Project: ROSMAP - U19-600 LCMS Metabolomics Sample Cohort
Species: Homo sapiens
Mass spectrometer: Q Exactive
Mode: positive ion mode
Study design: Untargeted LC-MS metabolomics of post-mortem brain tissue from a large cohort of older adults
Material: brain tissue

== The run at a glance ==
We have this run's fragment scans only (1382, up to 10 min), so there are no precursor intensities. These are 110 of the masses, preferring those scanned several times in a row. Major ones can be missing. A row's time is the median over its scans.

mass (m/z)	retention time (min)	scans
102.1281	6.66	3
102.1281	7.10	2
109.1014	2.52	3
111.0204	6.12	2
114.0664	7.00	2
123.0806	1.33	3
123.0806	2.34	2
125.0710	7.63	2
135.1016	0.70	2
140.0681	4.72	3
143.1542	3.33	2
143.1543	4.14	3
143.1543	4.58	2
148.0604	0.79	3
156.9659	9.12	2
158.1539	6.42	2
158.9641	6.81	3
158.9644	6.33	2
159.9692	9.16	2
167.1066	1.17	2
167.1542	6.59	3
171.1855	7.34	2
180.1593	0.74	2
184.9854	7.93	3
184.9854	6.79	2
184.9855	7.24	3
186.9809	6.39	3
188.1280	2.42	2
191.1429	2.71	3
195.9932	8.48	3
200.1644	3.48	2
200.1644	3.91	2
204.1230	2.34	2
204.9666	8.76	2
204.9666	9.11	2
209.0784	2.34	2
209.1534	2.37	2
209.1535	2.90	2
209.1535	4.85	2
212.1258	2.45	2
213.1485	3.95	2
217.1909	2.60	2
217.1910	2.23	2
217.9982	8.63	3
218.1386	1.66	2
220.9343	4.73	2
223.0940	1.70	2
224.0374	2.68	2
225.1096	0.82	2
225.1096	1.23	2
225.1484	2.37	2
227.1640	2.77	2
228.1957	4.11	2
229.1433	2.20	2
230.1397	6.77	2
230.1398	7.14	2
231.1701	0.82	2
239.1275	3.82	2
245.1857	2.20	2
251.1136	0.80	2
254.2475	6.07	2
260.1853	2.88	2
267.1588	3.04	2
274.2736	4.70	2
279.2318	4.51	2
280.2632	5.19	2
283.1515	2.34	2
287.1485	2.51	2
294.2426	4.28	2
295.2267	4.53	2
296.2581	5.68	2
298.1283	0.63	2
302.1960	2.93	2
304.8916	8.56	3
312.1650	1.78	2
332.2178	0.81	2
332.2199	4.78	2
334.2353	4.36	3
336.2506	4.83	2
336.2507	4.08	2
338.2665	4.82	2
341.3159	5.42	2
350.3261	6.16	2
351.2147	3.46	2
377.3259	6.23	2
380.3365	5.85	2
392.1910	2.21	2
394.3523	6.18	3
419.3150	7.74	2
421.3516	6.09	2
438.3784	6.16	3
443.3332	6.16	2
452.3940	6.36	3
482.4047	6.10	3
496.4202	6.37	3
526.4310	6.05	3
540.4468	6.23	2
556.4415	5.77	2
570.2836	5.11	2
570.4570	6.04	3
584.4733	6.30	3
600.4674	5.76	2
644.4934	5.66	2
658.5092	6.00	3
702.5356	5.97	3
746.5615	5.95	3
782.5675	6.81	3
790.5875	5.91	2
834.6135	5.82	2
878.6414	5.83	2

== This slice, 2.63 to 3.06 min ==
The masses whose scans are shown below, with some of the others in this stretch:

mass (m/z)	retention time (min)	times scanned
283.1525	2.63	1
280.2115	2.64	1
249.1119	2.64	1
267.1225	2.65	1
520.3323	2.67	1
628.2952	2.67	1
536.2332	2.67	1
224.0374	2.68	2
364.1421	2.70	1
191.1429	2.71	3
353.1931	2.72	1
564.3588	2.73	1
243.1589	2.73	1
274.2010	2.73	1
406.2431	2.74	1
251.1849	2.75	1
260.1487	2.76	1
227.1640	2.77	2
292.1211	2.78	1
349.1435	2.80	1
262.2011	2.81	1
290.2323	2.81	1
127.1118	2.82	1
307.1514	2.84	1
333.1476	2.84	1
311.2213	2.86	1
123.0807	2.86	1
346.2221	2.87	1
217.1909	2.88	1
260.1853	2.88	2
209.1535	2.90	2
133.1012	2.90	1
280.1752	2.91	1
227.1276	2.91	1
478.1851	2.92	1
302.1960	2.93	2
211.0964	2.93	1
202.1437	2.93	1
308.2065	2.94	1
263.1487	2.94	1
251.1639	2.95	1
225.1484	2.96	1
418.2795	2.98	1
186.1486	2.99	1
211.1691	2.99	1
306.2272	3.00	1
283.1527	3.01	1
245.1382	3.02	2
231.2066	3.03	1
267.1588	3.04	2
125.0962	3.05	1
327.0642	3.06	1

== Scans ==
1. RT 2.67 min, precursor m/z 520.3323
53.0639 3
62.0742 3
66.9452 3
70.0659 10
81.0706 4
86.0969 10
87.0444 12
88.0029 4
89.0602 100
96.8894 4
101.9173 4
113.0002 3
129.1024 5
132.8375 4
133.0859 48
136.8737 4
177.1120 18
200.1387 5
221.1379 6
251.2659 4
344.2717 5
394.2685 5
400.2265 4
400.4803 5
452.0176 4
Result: undecaethylene glycol, OCCOCCOCCOCCOCCOCCOCCOCCOCCOCCOCCO; C22H46O12, [M+NH4]+. No standard was run. Estimated probability 0.91. Likely class: Organooxygen compounds.
Candidates for C22H46O12 [M+NH4]+, with the chance of each:
- undecaethylene glycol, OCCOCCOCCOCCOCCOCCOCCOCCOCCOCCOCCO: 0.91
- other: 0.09
Annotated peaks:
- 87.0444: C4H7O2+
- 89.0602: C4H9O2+
- 133.0859: C6H13O3+
- 177.1120: C8H17O4+
- 221.1379: C10H21O5+

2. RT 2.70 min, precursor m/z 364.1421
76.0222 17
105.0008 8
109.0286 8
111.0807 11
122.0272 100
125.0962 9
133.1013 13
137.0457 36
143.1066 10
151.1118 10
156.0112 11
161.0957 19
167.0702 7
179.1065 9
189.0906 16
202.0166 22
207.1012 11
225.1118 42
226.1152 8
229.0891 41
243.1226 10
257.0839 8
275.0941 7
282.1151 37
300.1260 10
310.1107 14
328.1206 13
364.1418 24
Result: Ion C15H26NO7S+, likely [M+H]+ of C15H25NO7S; structure open. Estimated probability 0.96. Likely class: Carboxylic acids and derivatives.
Annotated peaks:
- 76.0222: C2H6NS+
- 105.0008: C3H5O2S+
- 109.0286: C6H5O2+
- 111.0807: C7H11O+
- 122.0272: C3H8NO2S+
- 125.0962: C8H13O+
- 133.1013: C10H13+
- 143.1066: C8H15O2+
- 151.1118: C10H15O+
- 156.0112: C6H6NO2S+
- 161.0957: C11H13O+
- 167.0702: C9H11O3+
- 179.1065: C11H15O2+
- 189.0906: C12H13O2+
- 202.0166: C7H8NO4S+
- 207.1012: C12H15O3+
- 225.1118: C12H17O4+
- 229.0891: C11H17O3S+
- 243.1226: C12H19O5+
- 257.0839: C12H17O4S+
- 275.0941: C12H19O5S+
- 282.1151: C14H20NO3S+
- 300.1260: C14H22NO4S+
- 310.1107: C15H20NO4S+
- 364.1418: C15H26NO7S+ precursor

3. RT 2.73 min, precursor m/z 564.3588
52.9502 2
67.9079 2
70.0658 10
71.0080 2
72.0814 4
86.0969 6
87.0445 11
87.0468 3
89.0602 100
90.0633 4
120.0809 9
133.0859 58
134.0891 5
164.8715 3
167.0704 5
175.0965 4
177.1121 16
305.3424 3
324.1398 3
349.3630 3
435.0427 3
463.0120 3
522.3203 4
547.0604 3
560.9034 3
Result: Composition C24H54NO13+; not identified further. Estimated probability 1.00.
Annotated peaks:
- 87.0445: C4H7O2+
- 89.0602: C4H9O2+
- 133.0859: C6H13O3+
- 167.0704: C9H11O3+
- 177.1121: C8H17O4+

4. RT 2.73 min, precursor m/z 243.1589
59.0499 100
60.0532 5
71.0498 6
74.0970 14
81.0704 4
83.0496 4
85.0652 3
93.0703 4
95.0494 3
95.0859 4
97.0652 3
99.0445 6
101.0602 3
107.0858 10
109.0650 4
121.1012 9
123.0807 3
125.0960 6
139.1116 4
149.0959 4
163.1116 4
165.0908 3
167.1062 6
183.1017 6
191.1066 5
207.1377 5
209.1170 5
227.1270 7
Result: Composition C13H23O4+; not identified further. Estimated probability 0.96.
Annotated peaks:
- 59.0499: C3H7O+
- 71.0498: C4H7O+
- 81.0704: C6H9+
- 99.0445: C5H7O2+
- 107.0858: C8H11+
- 109.0650: C7H9O+
- 121.1012: C9H13+
- 125.0960: C8H13O+
- 139.1116: C9H15O+
- 149.0959: C10H13O+
- 163.1116: C11H15O+
- 167.1062: C10H15O2+
- 183.1017: C10H15O3+
- 191.1066: C12H15O2+
- 207.1377: C13H19O2+
- 209.1170: C12H17O3+

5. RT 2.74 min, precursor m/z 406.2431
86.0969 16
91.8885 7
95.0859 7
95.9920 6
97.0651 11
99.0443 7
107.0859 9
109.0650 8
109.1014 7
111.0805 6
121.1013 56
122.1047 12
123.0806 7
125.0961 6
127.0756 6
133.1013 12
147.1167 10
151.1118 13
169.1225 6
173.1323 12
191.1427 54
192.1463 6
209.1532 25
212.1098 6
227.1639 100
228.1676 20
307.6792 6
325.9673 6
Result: Ion C19H36NO8+, likely [M+NH4]+ of C19H32O8; structure open. Estimated probability 0.94.
Annotated peaks:
- 95.0859: C7H11+
- 97.0651: C6H9O+
- 99.0443: C5H7O2+
- 107.0859: C8H11+
- 109.0650: C7H9O+
- 109.1014: C8H13+
- 111.0805: C7H11O+
- 121.1013: C9H13+
- 123.0806: C8H11O+
- 125.0961: C8H13O+
- 127.0756: C7H11O2+
- 133.1013: C10H13+
- 147.1167: C11H15+
- 151.1118: C10H15O+
- 169.1225: C10H17O2+
- 173.1323: C13H17+
- 191.1427: C13H19O+
- 209.1532: C13H21O2+
- 227.1639: C13H23O3+

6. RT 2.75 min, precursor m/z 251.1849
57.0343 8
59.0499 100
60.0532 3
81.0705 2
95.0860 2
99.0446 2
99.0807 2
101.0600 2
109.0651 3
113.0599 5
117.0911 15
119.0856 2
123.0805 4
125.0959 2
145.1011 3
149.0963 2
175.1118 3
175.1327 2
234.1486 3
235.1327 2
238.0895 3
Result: Ion C12H27O5+, likely [M+H]+ of C12H26O5; structure open. Estimated probability 0.97. Likely class: Organooxygen compounds.
Candidates for C12H26O5 [M+H]+, with the chance of each:
- Tetrapropylene glycol, CC(O)COC(C)COC(C)COC(C)CO: 0.48
- CC(O)COCC(C)OC(C)COCC(C)O: 0.05
- 1-[2-[2-(2-hydroxypropoxy)propoxy]propoxy]propan-2-ol, CC(O)COCC(C)OCC(C)OCC(C)O: 0.04
- CC(O)COC(C)COCC(C)OCC(C)O: 0.04
- other: 0.39
Annotated peaks:
- 57.0343: C3H5O+
- 59.0499: C3H7O+
- 113.0599: C6H9O2+
- 117.0911: C6H13O2+
- 123.0805: C8H11O+

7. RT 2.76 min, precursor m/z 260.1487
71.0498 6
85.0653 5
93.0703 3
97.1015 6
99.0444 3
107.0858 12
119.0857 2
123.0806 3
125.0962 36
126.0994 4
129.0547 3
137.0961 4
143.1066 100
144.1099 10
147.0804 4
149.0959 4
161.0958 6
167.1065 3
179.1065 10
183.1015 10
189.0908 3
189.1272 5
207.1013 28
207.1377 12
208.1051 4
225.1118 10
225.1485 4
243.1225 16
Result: Composition C12H22NO5+; not identified further. Estimated probability 1.00.
Annotated peaks:
- 71.0498: C4H7O+
- 85.0653: C5H9O+
- 97.1015: C7H13+
- 107.0858: C8H11+
- 125.0962: C8H13O+
- 137.0961: C9H13O+
- 143.1066: C8H15O2+
- 161.0958: C11H13O+
- 179.1065: C11H15O2+
- 183.1015: C10H15O3+
- 207.1013: C12H15O3+
- 225.1118: C12H17O4+
- 243.1225: C12H19O5+

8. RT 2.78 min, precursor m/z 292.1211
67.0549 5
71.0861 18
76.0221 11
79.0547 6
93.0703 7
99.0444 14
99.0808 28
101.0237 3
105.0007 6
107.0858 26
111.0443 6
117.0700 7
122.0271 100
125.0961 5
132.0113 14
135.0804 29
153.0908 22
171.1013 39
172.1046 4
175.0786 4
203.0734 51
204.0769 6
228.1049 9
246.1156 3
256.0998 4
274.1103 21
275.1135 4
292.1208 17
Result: Ion C12H22NO5S+, likely [M+H]+ of C12H21NO5S; structure open. Estimated probability 0.99.
Annotated peaks:
- 67.0549: C5H7+
- 71.0861: C5H11+
- 76.0221: C2H6NS+
- 79.0547: C6H7+
- 93.0703: C7H9+
- 99.0444: C5H7O2+
- 99.0808: C6H11O+
- 105.0007: C3H5O2S+
- 107.0858: C8H11+
- 111.0443: C6H7O2+
- 117.0700: C9H9+
- 122.0271: C3H8NO2S+
- 125.0961: C8H13O+
- 132.0113: C4H6NO2S+
- 135.0804: C9H11O+
- 153.0908: C9H13O2+
- 171.1013: C9H15O3+
- 175.0786: C8H15O2S+
- 203.0734: C9H15O3S+
- 228.1049: C11H18NO2S+
- 256.0998: C12H18NO3S+
- 274.1103: C12H20NO4S+
- 292.1208: C12H22NO5S+ precursor

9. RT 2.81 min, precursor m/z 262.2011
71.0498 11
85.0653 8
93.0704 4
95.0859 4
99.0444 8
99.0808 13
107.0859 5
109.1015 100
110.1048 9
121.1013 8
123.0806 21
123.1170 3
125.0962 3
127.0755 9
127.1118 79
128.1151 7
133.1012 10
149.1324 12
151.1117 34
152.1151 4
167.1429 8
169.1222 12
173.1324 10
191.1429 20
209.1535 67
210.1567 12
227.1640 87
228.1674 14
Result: Ion C13H28NO4+, likely [M+NH4]+ of C13H24O4; structure open. Estimated probability 0.99.
Candidates for C13H24O4 [M+NH4]+, with the chance of each:
- CC(=O)CCC(O)C1(C)CCC(C(C)(C)O)O1: 0.11
- other: 0.89
Annotated peaks:
- 71.0498: C4H7O+
- 85.0653: C5H9O+
- 93.0704: C7H9+
- 99.0444: C5H7O2+
- 99.0808: C6H11O+
- 107.0859: C8H11+
- 109.1015: C8H13+
- 121.1013: C9H13+
- 123.0806: C8H11O+
- 127.0755: C7H11O2+
- 127.1118: C8H15O+
- 133.1012: C10H13+
- 149.1324: C11H17+
- 151.1117: C10H15O+
- 167.1429: C11H19O+
- 169.1222: C10H17O2+
- 173.1324: C13H17+
- 191.1429: C13H19O+
- 209.1535: C13H21O2+
- 227.1640: C13H23O3+

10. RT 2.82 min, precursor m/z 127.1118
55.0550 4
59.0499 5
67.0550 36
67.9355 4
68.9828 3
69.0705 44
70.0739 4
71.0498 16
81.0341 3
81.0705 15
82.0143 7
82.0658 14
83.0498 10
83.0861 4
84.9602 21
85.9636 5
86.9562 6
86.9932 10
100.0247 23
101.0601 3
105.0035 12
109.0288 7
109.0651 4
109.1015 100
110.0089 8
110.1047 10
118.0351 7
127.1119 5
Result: Composition C8H15O+; not identified further. Estimated probability 1.00.
Candidates for C8H14O [M+H]+, with the chance of each:
- sulcatone, CC(=O)CCC=C(C)C: 0.17
- 5-Octen-2-one, CCC=CCCC(C)=O: 0.05
- 5-Methyl-5-hepten-2-one, CC=C(C)CCC(C)=O: 0.05
- other: 0.73
Annotated peaks:
- 55.0550: C4H7+
- 59.0499: C3H7O+
- 67.0550: C5H7+
- 69.0705: C5H9+
- 71.0498: C4H7O+
- 81.0705: C6H9+
- 83.0498: C5H7O+
- 109.1015: C8H13+
- 127.1119: C8H15O+ precursor

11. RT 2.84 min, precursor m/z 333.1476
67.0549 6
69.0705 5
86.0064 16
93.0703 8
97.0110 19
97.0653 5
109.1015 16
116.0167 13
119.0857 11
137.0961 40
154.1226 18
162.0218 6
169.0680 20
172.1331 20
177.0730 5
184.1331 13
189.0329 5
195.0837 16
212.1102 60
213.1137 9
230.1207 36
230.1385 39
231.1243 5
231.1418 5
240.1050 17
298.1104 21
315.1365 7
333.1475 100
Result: Ion C14H25N2O5S+, likely [M+H]+ of C14H24N2O5S; structure open. Estimated probability 0.91. Likely class: Carboxylic acids and derivatives.
Candidates for C14H24N2O5S [M+H]+, with the chance of each:
- O=C(O)CCCCCCCC1NC(C(=O)NCC(=O)O)CS1 (in silico): 0.17
- other: 0.83
Annotated peaks:
- 67.0549: C5H7+
- 69.0705: C5H9+
- 86.0064: C3H4NS+
- 93.0703: C7H9+
- 97.0110: C5H5S+
- 97.0653: C6H9O+
- 109.1015: C8H13+
- 116.0167: C4H6NOS+
- 119.0857: C9H11+
- 137.0961: C9H13O+
- 154.1226: C9H16NO+
- 162.0218: C5H8NO3S+
- 169.0680: C9H13OS+
- 172.1331: C9H18NO2+
- 177.0730: C11H13S+
- 184.1331: C10H18NO2+
- 189.0329: C6H9N2O3S+
- 195.0837: C11H15OS+
- 212.1102: C11H18NOS+
- 230.1207: C11H20NO2S+
- 230.1385: C11H20NO4+
- 240.1050: C12H18NO2S+
- 298.1104: C14H20NO4S+
- 333.1475: C14H25N2O5S+ precursor

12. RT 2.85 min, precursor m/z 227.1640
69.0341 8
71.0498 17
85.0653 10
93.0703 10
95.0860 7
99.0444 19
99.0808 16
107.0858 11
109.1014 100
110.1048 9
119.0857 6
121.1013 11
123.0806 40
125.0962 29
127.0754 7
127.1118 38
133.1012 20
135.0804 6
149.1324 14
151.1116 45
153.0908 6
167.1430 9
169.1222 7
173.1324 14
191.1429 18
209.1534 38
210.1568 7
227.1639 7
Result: Appears at about the same time as scan 9, and the two masses fit one molecule, C13H24O4, as [M+NH4]+ there and [M+H-H2O]+ here. That would make the ion C13H23O3+.
Annotated peaks:
- 69.0341: C4H5O+
- 71.0498: C4H7O+
- 85.0653: C5H9O+
- 93.0703: C7H9+
- 95.0860: C7H11+
- 99.0444: C5H7O2+
- 99.0808: C6H11O+
- 107.0858: C8H11+
- 109.1014: C8H13+
- 119.0857: C9H11+
- 121.1013: C9H13+
- 123.0806: C8H11O+
- 125.0962: C8H13O+
- 127.0754: C7H11O2+
- 127.1118: C8H15O+
- 133.1012: C10H13+
- 149.1324: C11H17+
- 151.1116: C10H15O+
- 153.0908: C9H13O2+
- 167.1430: C11H19O+
- 169.1222: C10H17O2+
- 173.1324: C13H17+
- 191.1429: C13H19O+
- 209.1534: C13H21O2+
- 227.1639: C13H23O3+ precursor

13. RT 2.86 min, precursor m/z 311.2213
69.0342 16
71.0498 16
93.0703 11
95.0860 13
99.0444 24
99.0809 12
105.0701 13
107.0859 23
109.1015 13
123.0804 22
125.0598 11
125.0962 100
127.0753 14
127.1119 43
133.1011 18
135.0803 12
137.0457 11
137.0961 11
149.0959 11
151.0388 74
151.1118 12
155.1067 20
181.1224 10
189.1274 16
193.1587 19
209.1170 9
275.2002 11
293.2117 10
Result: Composition C18H31O4+; not identified further. Estimated probability 0.99.
Annotated peaks:
- 69.0342: C4H5O+
- 71.0498: C4H7O+
- 93.0703: C7H9+
- 95.0860: C7H11+
- 99.0444: C5H7O2+
- 99.0809: C6H11O+
- 105.0701: C8H9+
- 107.0859: C8H11+
- 109.1015: C8H13+
- 123.0804: C8H11O+
- 125.0598: C7H9O2+
- 125.0962: C8H13O+
- 127.0753: C7H11O2+
- 127.1119: C8H15O+
- 133.1011: C10H13+
- 135.0803: C9H11O+
- 137.0961: C9H13O+
- 149.0959: C10H13O+
- 151.0388: C8H7O3+
- 151.1118: C10H15O+
- 155.1067: C9H15O2+
- 181.1224: C11H17O2+
- 193.1587: C13H21O+
- 209.1170: C12H17O3+
- 275.2002: C18H27O2+
- 293.2117: C18H29O3+

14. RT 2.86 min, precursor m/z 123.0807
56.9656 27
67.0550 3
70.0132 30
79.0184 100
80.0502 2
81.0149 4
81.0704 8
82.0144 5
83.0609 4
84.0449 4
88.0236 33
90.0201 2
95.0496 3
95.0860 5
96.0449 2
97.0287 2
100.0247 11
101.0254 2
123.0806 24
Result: Ion C8H11O+, likely [M+H]+ of C8H10O; structure open. Estimated probability 0.99.
Annotated peaks:
- 79.0184: C5H3O+
- 81.0704: C6H9+
- 95.0860: C7H11+
- 123.0806: C8H11O+ precursor

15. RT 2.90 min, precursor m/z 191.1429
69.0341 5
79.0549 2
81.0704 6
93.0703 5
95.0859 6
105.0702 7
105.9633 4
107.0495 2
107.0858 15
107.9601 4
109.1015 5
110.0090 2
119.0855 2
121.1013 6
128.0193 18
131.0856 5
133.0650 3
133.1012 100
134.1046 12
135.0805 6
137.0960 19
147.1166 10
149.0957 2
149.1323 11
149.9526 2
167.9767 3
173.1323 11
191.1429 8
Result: Composition C13H19O+; not identified further. Estimated probability 1.00.
Annotated peaks:
- 69.0341: C4H5O+
- 81.0704: C6H9+
- 93.0703: C7H9+
- 95.0859: C7H11+
- 105.0702: C8H9+
- 107.0858: C8H11+
- 109.1015: C8H13+
- 121.1013: C9H13+
- 131.0856: C10H11+
- 133.1012: C10H13+
- 135.0805: C9H11O+
- 137.0960: C9H13O+
- 147.1166: C11H15+
- 149.1323: C11H17+
- 173.1323: C13H17+
- 191.1429: C13H19O+ precursor

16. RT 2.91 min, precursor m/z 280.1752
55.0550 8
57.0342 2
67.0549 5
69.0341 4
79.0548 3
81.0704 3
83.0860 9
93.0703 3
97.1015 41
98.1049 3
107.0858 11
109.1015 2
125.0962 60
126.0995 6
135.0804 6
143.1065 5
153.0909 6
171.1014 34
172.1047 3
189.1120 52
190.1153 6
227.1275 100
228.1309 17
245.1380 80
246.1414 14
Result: Ion C12H26NO6+, likely [M+NH4]+ of C12H22O6; structure open. Estimated probability 1.00.
Annotated peaks:
- 55.0550: C4H7+
- 67.0549: C5H7+
- 83.0860: C6H11+
- 97.1015: C7H13+
- 107.0858: C8H11+
- 125.0962: C8H13O+
- 135.0804: C9H11O+
- 143.1065: C8H15O2+
- 153.0909: C9H13O2+
- 171.1014: C9H15O3+
- 189.1120: C9H17O4+
- 227.1275: C12H19O4+
- 245.1380: C12H21O5+

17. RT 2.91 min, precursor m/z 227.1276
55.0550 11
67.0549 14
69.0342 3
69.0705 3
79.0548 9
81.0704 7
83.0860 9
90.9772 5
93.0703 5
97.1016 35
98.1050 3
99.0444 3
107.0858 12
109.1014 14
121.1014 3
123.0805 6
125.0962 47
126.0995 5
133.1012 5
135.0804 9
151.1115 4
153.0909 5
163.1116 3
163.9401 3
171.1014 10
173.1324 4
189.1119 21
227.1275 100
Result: Elutes with scan 16, and together they fit one molecule, C12H22O6, as [M+NH4]+ there and [M+H-2H2O]+ here. The ion is then C12H19O4+.
Annotated peaks:
- 55.0550: C4H7+
- 67.0549: C5H7+
- 69.0342: C4H5O+
- 69.0705: C5H9+
- 79.0548: C6H7+
- 81.0704: C6H9+
- 83.0860: C6H11+
- 93.0703: C7H9+
- 97.1016: C7H13+
- 99.0444: C5H7O2+
- 107.0858: C8H11+
- 109.1014: C8H13+
- 121.1014: C9H13+
- 123.0805: C8H11O+
- 125.0962: C8H13O+
- 133.1012: C10H13+
- 135.0804: C9H11O+
- 151.1115: C10H15O+
- 153.0909: C9H13O2+
- 163.1116: C11H15O+
- 171.1014: C9H15O3+
- 189.1119: C9H17O4+
- 227.1275: C12H19O4+ precursor

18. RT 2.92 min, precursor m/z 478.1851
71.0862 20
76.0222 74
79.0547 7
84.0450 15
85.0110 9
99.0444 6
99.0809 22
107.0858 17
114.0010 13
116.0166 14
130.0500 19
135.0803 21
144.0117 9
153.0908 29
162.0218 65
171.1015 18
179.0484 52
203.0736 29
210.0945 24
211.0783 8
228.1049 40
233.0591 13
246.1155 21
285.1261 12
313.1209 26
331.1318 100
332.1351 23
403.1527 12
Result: Ion C19H32N3O9S+, likely [M+H]+ of C19H31N3O9S; structure open. Estimated probability 0.97. Likely class: Carboxylic acids and derivatives.
Candidates for C19H31N3O9S [M+H]+, with the chance of each:
- CCCCCC(=O)C(CC(=O)O)SCC(NC(=O)CCC(N)C(=O)O)C(=O)NCC(=O)O (in silico): 0.05
- NC(CCC(=O)NC(CSC1CC(=O)OC1CCCCCO)C(=O)NCC(=O)O)C(=O)O (in silico): 0.04
- CCCCCC(=O)CC(SCC(NC(=O)CCC(N)C(=O)O)C(=O)NCC(=O)O)C(=O)O (in silico): 0.03
- other: 0.88
Annotated peaks:
- 71.0862: C5H11+
- 76.0222: C2H6NS+
- 79.0547: C6H7+
- 84.0450: C4H6NO+
- 85.0110: C4H5S+
- 99.0444: C5H7O2+
- 99.0809: C6H11O+
- 107.0858: C8H11+
- 114.0010: C4H4NOS+
- 116.0166: C4H6NOS+
- 130.0500: C5H8NO3+
- 135.0803: C9H11O+
- 144.0117: C5H6NO2S+
- 153.0908: C9H13O2+
- 162.0218: C5H8NO3S+
- 171.1015: C9H15O3+
- 203.0736: C9H15O3S+
- 210.0945: C11H16NOS+
- 211.0783: C11H15O2S+
- 228.1049: C11H18NO2S+
- 246.1155: C11H20NO3S+
- 285.1261: C13H21N2O3S+
- 331.1318: C14H23N2O5S+
- 403.1527: C17H27N2O7S+

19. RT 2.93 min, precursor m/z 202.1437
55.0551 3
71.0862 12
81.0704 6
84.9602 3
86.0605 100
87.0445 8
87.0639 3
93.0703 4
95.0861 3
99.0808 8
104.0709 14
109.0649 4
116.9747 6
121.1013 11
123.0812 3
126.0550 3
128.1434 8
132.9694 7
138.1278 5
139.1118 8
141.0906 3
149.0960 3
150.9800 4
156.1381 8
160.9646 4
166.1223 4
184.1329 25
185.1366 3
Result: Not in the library, but it fragments like Val-C6:0 (CCCCCC(=O)NC(C(=O)O)C(C)C) offset by -14.0157 = -CH2. Likely C10H19NO3, observed as [M+H]+. The formula is firmer than the structure.
Annotated peaks:
- 81.0704: C6H9+
- 86.0605: C4H8NO+
- 87.0445: C4H7O2+
- 93.0703: C7H9+
- 95.0861: C7H11+
- 99.0808: C6H11O+
- 104.0709: C4H10NO2+
- 121.1013: C9H13+
- 138.1278: C9H16N+
- 139.1118: C9H15O+
- 149.0960: C10H13O+
- 156.1381: C9H18NO+
- 166.1223: C10H16NO+
- 184.1329: C10H18NO2+

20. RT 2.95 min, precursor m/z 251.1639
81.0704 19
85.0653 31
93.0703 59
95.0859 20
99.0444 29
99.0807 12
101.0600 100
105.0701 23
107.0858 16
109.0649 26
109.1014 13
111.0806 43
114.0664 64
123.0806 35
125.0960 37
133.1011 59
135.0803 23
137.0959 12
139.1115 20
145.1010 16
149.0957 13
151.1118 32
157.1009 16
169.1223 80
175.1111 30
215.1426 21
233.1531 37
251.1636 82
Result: Composition C15H23O3+; not identified further. Estimated probability 1.00.
Annotated peaks:
- 81.0704: C6H9+
- 85.0653: C5H9O+
- 93.0703: C7H9+
- 95.0859: C7H11+
- 99.0444: C5H7O2+
- 99.0807: C6H11O+
- 101.0600: C5H9O2+
- 105.0701: C8H9+
- 107.0858: C8H11+
- 109.0649: C7H9O+
- 109.1014: C8H13+
- 111.0806: C7H11O+
- 123.0806: C8H11O+
- 125.0960: C8H13O+
- 133.1011: C10H13+
- 135.0803: C9H11O+
- 137.0959: C9H13O+
- 139.1115: C9H15O+
- 145.1010: C11H13+
- 149.0957: C10H13O+
- 151.1118: C10H15O+
- 157.1009: C12H13+
- 169.1223: C10H17O2+
- 175.1111: C12H15O+
- 215.1426: C15H19O+
- 233.1531: C15H21O2+
- 251.1636: C15H23O3+ precursor

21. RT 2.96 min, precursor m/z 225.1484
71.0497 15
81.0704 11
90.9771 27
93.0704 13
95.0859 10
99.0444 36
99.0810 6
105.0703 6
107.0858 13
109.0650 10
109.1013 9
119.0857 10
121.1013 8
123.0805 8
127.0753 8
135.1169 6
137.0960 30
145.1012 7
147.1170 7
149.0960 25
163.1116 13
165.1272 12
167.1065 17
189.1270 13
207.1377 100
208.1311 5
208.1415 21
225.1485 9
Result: Composition C13H21O3+; not identified further. Estimated probability 1.00.
Annotated peaks:
- 71.0497: C4H7O+
- 81.0704: C6H9+
- 93.0704: C7H9+
- 95.0859: C7H11+
- 99.0444: C5H7O2+
- 99.0810: C6H11O+
- 105.0703: C8H9+
- 107.0858: C8H11+
- 109.0650: C7H9O+
- 109.1013: C8H13+
- 119.0857: C9H11+
- 121.1013: C9H13+
- 123.0805: C8H11O+
- 127.0753: C7H11O2+
- 135.1169: C10H15+
- 137.0960: C9H13O+
- 145.1012: C11H13+
- 147.1170: C11H15+
- 149.0960: C10H13O+
- 163.1116: C11H15O+
- 165.1272: C11H17O+
- 167.1065: C10H15O2+
- 189.1270: C13H17O+
- 207.1377: C13H19O2+
- 225.1485: C13H21O3+ precursor

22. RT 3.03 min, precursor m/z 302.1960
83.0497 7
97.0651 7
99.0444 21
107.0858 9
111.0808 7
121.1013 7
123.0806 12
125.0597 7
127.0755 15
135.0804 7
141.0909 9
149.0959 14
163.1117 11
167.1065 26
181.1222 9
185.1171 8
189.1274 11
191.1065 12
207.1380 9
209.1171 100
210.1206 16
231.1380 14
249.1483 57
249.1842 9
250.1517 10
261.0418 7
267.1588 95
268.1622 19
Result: Ion C15H28NO5+, likely [M+NH4]+ of C15H24O5; structure open. Estimated probability 0.98.
Annotated peaks:
- 83.0497: C5H7O+
- 97.0651: C6H9O+
- 99.0444: C5H7O2+
- 107.0858: C8H11+
- 111.0808: C7H11O+
- 121.1013: C9H13+
- 123.0806: C8H11O+
- 125.0597: C7H9O2+
- 127.0755: C7H11O2+
- 135.0804: C9H11O+
- 141.0909: C8H13O2+
- 149.0959: C10H13O+
- 163.1117: C11H15O+
- 167.1065: C10H15O2+
- 181.1222: C11H17O2+
- 185.1171: C10H17O3+
- 189.1274: C13H17O+
- 191.1065: C12H15O2+
- 207.1380: C13H19O2+
- 209.1171: C12H17O3+
- 231.1380: C15H19O2+
- 249.1483: C15H21O3+
- 267.1588: C15H23O4+

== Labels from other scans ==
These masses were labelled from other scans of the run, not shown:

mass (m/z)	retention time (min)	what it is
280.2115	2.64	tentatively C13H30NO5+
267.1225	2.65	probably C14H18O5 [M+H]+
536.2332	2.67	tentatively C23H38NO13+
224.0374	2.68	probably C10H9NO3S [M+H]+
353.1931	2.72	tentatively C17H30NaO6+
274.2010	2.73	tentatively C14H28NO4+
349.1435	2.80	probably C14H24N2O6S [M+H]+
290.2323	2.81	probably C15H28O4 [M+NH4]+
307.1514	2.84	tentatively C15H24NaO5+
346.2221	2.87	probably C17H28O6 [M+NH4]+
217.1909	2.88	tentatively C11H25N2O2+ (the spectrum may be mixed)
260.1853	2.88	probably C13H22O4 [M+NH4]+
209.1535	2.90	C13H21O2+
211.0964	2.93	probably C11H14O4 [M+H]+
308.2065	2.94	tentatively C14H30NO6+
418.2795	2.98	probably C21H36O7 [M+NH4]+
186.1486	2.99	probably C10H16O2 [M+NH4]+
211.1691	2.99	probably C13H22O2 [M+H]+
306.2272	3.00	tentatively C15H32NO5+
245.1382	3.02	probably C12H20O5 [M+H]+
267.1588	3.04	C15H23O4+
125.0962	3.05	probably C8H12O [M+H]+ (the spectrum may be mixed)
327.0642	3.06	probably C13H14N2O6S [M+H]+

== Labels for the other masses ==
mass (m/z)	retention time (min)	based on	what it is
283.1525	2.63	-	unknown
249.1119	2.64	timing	probably [M+H-H2O]+ of the molecule that gives 267.1225 (C14H18O5)
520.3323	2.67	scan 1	undecaethylene glycol, C22H46O12 [M+NH4]+, usually a lab contaminant
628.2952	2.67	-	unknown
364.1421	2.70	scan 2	probably C15H25NO7S [M+H]+
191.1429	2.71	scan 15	C13H19O+
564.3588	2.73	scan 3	C24H54NO13+
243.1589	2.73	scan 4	C13H23O4+
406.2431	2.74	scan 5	probably C19H32O8 [M+NH4]+
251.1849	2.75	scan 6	probably C12H26O5 [M+H]+
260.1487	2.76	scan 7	C12H22NO5+
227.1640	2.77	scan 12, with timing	probably [M+H-H2O]+ of the molecule that gives 262.2011 (C13H24O4)
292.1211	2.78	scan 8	probably C12H21NO5S [M+H]+
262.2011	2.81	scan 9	probably C13H24O4 [M+NH4]+
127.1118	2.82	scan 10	C8H15O+
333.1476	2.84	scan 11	probably C14H24N2O5S [M+H]+
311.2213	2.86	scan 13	C18H31O4+
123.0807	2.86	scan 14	probably C8H10O [M+H]+
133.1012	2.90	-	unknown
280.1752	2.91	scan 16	probably C12H22O6 [M+NH4]+
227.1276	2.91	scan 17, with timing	probably [M+H-2H2O]+ of the molecule that gives 280.1752 (C12H22O6)
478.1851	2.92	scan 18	probably C19H31N3O9S [M+H]+
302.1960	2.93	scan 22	probably C15H24O5 [M+NH4]+
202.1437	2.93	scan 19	probably C10H19NO3 [M+H]+
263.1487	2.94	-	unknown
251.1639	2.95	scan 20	C15H23O3+
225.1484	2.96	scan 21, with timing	probably [M+H-H2O]+ of the molecule that gives 260.1853 (C13H22O4)
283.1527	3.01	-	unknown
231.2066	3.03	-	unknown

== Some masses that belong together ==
- At 2.65 min, 2 masses probably come from one molecule, C14H18O5: 267.1225 [M+H]+ and 249.1119 [M+H-H2O]+.
- At 2.81 min, 2 masses probably come from one molecule, C13H24O4: 262.2011 [M+NH4]+ and 227.1640 [M+H-H2O]+.
- At 2.88 min, 2 masses probably come from one molecule, C13H22O4: 260.1853 [M+NH4]+ and 225.1484 [M+H-H2O]+.
- At 2.91 min, 2 masses probably come from one molecule, C12H22O6: 280.1752 [M+NH4]+ and 227.1276 [M+H-2H2O]+.